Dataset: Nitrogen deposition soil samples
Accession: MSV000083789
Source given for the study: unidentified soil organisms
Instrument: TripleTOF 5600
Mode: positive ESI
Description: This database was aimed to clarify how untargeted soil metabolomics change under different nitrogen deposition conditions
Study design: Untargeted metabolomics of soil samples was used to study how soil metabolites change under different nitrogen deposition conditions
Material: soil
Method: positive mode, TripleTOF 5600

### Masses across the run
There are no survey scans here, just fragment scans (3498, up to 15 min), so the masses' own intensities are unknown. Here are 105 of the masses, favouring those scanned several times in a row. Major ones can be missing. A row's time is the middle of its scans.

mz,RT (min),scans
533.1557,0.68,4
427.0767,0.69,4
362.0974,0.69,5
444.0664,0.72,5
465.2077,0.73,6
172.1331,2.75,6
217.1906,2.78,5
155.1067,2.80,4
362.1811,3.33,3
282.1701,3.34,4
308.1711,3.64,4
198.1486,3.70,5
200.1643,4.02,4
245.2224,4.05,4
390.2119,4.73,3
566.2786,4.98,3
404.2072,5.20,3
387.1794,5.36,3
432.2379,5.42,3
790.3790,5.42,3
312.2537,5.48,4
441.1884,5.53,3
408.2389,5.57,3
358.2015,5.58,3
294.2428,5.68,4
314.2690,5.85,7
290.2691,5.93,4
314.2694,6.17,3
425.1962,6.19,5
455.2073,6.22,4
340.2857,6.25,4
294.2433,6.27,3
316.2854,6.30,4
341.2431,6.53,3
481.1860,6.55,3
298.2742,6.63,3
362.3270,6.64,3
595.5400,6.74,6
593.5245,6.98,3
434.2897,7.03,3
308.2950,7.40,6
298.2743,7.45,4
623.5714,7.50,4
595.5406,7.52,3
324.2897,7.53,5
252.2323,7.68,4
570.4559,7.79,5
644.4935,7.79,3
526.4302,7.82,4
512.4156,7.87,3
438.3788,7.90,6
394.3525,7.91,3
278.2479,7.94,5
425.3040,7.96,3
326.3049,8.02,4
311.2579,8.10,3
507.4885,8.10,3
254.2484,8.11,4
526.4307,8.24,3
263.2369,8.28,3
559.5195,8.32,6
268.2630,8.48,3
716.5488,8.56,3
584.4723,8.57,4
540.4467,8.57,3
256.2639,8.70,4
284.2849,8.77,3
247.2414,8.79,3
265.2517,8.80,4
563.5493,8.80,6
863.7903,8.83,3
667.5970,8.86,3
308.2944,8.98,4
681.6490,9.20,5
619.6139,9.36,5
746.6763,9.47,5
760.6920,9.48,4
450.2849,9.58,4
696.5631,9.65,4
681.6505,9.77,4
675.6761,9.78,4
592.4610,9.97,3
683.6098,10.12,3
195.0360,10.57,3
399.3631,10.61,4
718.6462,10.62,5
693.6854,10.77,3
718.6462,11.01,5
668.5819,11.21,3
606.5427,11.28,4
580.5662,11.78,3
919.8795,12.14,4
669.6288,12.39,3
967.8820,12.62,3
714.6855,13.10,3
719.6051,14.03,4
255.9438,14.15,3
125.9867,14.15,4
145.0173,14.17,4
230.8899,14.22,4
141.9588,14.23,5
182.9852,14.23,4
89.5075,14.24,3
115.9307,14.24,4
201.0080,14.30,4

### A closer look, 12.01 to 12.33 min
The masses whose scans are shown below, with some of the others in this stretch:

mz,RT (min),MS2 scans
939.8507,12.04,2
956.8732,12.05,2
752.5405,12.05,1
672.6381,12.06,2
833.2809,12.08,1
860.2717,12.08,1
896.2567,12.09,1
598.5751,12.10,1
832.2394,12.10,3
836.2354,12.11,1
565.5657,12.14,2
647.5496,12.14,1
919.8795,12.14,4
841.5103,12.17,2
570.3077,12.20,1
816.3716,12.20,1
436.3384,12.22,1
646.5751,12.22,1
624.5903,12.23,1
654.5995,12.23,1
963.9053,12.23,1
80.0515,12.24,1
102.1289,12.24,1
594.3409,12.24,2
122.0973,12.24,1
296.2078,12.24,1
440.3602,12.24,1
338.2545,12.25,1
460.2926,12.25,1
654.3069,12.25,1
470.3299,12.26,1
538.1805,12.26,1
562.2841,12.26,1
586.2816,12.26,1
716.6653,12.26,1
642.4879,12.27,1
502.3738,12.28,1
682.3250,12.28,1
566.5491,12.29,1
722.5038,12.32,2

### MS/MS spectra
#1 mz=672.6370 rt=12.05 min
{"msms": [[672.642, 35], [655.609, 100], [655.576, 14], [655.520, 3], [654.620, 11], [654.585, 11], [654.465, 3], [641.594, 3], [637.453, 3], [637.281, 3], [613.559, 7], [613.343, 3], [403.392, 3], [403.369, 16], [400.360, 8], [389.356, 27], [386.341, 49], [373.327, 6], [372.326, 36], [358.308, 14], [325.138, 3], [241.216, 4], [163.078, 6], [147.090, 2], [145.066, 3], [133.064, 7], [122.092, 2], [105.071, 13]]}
Reads as inorganic or metal-containing ion. A better scan would help confirm this.

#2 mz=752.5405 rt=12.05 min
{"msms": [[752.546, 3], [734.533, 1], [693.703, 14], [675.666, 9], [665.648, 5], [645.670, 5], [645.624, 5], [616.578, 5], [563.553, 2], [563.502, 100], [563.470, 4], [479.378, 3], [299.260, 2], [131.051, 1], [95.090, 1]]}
[M+NH4]+ of PG 33:1, C39H75O10P (rule-based lipid annotation). Sum composition; the individual chains are not resolved.
Assigned peaks: 752.546: C39H79NO10P+ precursor; 563.502: C36H67O4+

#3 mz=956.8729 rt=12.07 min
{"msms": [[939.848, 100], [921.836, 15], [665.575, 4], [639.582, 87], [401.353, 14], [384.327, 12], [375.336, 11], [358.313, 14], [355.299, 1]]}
Mass differences fit NH3 to 939.848, H2O + NH3 to 921.836.

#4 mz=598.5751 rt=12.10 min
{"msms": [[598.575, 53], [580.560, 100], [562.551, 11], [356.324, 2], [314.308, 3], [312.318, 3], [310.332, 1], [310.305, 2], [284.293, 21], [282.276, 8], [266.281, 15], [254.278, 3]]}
The ion is C37H76NO4+. A better scan would help confirm this.

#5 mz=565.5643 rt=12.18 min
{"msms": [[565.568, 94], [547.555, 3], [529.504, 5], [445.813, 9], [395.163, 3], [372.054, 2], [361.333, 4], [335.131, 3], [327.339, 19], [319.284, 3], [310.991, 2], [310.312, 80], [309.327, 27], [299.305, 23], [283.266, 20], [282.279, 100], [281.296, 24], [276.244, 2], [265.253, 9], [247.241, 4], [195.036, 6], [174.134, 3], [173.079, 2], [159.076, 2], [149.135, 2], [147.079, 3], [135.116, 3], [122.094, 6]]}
[M+H]+ of C36H72N2O2; probably N-[2-(hexadecanoylamino)ethyl]octadecanamide, CCCCCCCCCCCCCCCCCC(=O)NCCNC(=O)CCCCCCCCCCCCCCC or a near isomer.
Assigned peaks: 565.568: C36H73N2O2+ precursor; 327.339: C20H43N2O+; 310.312: C20H40NO+; 309.327: C20H41N2+; 299.305: C18H39N2O+; 283.266: C18H35O2+; 282.279: C18H36NO+; 281.296: C18H37N2+; 265.253: C18H33O+

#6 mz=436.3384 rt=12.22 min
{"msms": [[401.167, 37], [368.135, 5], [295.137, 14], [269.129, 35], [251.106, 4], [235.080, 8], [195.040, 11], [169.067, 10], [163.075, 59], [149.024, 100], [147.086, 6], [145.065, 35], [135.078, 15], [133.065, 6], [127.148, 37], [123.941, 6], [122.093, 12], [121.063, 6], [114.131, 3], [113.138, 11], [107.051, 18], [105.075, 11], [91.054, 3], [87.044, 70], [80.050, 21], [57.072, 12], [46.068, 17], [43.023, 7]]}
Small ions: 127.148 C9H19+, 87.044 C4H7O2+, 80.050 C5H6N+.

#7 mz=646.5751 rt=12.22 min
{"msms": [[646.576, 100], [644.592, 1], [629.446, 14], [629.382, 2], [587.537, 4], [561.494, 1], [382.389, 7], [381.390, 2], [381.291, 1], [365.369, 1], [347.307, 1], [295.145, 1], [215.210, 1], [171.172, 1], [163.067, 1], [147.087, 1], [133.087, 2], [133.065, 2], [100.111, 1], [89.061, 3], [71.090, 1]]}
The ion is C39H77NNaO4+. Another ion of the same compound would help confirm this.

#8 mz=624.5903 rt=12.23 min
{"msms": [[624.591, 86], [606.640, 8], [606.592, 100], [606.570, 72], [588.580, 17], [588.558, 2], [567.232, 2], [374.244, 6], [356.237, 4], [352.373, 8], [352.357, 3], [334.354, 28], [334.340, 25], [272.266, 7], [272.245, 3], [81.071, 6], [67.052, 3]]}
The ion is C39H78NO4+. A better scan would help confirm this. Much of the strong signal is not assigned to this ion.

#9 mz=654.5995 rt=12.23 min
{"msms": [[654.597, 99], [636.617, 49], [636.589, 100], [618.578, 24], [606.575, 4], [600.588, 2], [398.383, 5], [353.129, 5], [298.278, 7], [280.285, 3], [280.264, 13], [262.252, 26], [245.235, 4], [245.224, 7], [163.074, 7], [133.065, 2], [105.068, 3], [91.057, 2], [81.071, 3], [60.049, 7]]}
Tentatively the lipid Cer 40:1;O4 (C40H79NO5, [M+H]+).
Assigned peaks: 654.597: C40H80NO5+ precursor; 636.589: C40H78NO4+ (H2O lost); 618.578: C40H76NO3+ (2 H2O lost); 280.264: C18H34NO+; 262.252: C18H32N+; 163.074: C10H11O2+

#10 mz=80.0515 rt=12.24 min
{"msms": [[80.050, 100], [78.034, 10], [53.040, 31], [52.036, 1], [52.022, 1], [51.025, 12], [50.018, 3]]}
The ion is C5H6N+.

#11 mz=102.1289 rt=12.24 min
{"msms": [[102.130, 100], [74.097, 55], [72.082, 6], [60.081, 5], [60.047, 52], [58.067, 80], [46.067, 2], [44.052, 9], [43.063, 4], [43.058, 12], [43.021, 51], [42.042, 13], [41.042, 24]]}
Mass differences fit C2H4 to 74.097. Small ions: 74.097 C4H12N+, 72.082 C4H10N+, 60.081 C3H10N+.

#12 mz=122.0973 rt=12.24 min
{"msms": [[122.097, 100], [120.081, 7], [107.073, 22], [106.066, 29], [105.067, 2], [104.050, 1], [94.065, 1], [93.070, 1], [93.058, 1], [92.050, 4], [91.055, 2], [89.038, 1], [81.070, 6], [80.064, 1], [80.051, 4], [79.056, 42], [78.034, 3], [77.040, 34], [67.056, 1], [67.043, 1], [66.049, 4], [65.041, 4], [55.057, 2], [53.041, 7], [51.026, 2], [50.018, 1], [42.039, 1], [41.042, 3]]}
The ion is C8H12N+. Class: Pyridines and derivatives.
Assigned peaks: 122.097: C8H12N+ precursor; 106.066: C7H8N+ (CH4 lost); 92.050: C6H6N+ (C2H6 lost); 91.055: C7H7+ (CH5N lost); 81.070: C6H9+ (C2H3N lost); 80.051: C5H6N+ (C3H6 lost); 79.056: C6H7+ (C2H5N lost); 78.034: C5H4N+ (C3H8 lost); 77.040: C6H5+ (C2H7N lost)

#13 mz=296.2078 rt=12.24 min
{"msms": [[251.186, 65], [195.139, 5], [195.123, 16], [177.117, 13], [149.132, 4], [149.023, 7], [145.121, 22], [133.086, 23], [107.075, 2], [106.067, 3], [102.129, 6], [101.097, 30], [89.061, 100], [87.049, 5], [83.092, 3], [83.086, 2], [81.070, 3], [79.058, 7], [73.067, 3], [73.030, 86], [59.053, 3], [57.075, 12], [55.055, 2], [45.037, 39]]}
Ion C13H30NO6+, likely [M+NH4]+ of C13H26O6; structure open.
Candidates for C13H26O6 [M+NH4]+, with the chance of each: CCCCOCCOCCOCCOCCOC=O (in silico) 22%; other 78%
Assigned peaks: 251.186: C12H27O5+ (CH3NO lost); 195.139: C12H19O2+; 195.123: C8H19O5+; 149.132: C11H17+; 133.086: C6H13O3+; 101.097: C6H13O+; 89.061: C4H9O2+; 73.030: C3H5O2+

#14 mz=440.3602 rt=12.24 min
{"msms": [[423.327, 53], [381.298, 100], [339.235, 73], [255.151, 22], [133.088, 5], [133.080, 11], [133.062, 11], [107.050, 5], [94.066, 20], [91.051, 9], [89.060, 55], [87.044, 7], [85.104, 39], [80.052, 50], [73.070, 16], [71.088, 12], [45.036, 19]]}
Small ions: 94.066 C6H8N+, 89.060 C4H9O2+, 87.044 C4H7O2+. Often a marker: 89.060 (polyethylene glycol unit); isomers are possible.

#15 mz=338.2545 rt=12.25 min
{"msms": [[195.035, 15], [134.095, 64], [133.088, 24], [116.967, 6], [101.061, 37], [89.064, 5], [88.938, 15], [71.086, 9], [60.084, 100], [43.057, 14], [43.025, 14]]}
Small ions: 101.061 C5H9O2+, 71.086 C5H11+.

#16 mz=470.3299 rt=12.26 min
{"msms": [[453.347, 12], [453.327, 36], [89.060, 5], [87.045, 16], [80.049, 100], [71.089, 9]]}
Small ions: 89.060 C4H9O2+, 87.045 C4H7O2+. Tentative formulas, best first: C26H48NO4S+ 0.22.

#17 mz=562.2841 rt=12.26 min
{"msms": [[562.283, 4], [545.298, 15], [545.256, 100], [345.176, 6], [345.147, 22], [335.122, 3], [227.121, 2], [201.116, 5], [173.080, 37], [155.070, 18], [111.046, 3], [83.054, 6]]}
Ion formula probably C26H44NO12+.
Assigned peaks: 562.283: C26H44NO12+ precursor; 545.256: C26H41O12+ (NH3 lost); 345.176: C13H29O10+; 173.080: C8H13O4+; 155.070: C8H11O3+

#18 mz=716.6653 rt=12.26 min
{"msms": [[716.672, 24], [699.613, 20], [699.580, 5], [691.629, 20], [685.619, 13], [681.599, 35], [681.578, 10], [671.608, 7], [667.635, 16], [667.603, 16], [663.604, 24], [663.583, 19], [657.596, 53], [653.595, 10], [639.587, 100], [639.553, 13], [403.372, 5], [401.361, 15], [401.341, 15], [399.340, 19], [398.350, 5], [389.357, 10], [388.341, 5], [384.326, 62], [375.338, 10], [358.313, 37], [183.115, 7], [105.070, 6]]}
Mass differences fit CH5N to 685.619, C3H9N to 657.596. Small ions: 105.070 C8H9+. Tentative formulas, best first: C45H86N3O3+ 0.33.

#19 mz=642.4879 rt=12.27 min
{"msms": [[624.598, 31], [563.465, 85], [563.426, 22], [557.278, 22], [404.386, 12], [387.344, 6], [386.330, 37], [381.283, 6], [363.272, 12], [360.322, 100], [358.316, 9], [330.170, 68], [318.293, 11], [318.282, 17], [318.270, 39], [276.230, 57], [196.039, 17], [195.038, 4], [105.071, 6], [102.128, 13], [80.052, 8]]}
Small ions: 105.071 C8H9+, 102.128 C6H16N+.

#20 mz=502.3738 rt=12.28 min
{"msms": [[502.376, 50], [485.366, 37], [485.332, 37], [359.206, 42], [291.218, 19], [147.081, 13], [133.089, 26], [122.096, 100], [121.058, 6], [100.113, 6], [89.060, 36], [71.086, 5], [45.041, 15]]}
Small ions: 100.113 C6H14N+, 89.060 C4H9O2+. Often a marker: 89.060 (polyethylene glycol unit); isomers are possible.

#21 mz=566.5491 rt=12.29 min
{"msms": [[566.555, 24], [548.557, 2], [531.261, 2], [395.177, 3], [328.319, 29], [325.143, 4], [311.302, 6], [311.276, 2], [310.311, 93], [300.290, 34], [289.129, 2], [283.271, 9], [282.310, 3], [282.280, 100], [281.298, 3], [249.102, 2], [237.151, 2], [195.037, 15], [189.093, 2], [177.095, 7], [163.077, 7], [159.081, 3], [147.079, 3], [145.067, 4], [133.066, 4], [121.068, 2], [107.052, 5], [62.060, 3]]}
Ion C36H72NO3+, likely [M+H]+ of C36H71NO3; structure open. Class: Fatty Acyls.
Candidates for C36H71NO3 [M+H]+, with the chance of each: N-hexadecanoyl-N-(2-hydroxyethyl)octadecanamide, CCCCCCCCCCCCCCCCCC(=O)N(CCO)C(=O)CCCCCCCCCCCCCCC 6%; CCCCCCCCCCCCCCCCCC(=O)NCCOC(=O)CCCCCCCCCCCCCCC (in silico) 3%; CCCCCCCCCCCCCCCCCC(=O)OCCNC(=O)CCCCCCCCCCCCCCC (in silico) 3%; other 88%
Assigned peaks: 566.555: C36H72NO3+ precursor; 328.319: C20H42NO2+; 310.311: C20H40NO+; 300.290: C18H38NO2+; 282.280: C18H36NO+

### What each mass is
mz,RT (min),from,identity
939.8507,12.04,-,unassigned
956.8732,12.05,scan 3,unassigned
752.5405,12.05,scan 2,"PG 33:1 or its isomer BMP, C39H75O10P [M+NH4]+"
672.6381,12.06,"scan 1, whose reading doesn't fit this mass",unassigned
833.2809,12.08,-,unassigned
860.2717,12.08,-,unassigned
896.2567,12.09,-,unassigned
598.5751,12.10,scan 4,probably C37H76NO4+
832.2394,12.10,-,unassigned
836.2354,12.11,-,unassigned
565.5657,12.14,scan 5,"likely N-[2-(hexadecanoylamino)ethyl]octadecanamide or an isomer, C36H72N2O2 [M+H]+, usually a lab contaminant"
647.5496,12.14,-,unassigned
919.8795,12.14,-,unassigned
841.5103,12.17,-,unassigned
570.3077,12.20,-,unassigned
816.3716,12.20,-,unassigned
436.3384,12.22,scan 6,unassigned
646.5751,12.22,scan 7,probably C39H77NNaO4+
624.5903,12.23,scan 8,probably C39H78NO4+ (the spectrum may be mixed)
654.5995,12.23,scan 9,"tentatively Cer 40:1;O4, C40H79NO5 [M+H]+"
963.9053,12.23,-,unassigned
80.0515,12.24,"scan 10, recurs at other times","probably C5H6N+ (perhaps background, or a peak's tail)"
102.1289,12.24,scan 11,unassigned
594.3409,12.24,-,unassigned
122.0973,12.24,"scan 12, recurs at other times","C8H12N+ (perhaps background, or a peak's tail)"
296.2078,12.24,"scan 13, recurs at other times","probably C13H26O6 [M+NH4]+ (perhaps background, or a peak's tail)"
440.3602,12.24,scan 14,unassigned
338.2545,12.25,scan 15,unassigned
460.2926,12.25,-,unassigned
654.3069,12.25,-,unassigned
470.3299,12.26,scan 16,unassigned
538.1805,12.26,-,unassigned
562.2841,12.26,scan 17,tentatively C26H44NO12+
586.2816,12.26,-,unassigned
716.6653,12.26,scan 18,unassigned
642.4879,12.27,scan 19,unassigned
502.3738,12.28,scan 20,unassigned
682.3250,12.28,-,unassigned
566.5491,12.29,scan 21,probably C36H71NO3 [M+H]+
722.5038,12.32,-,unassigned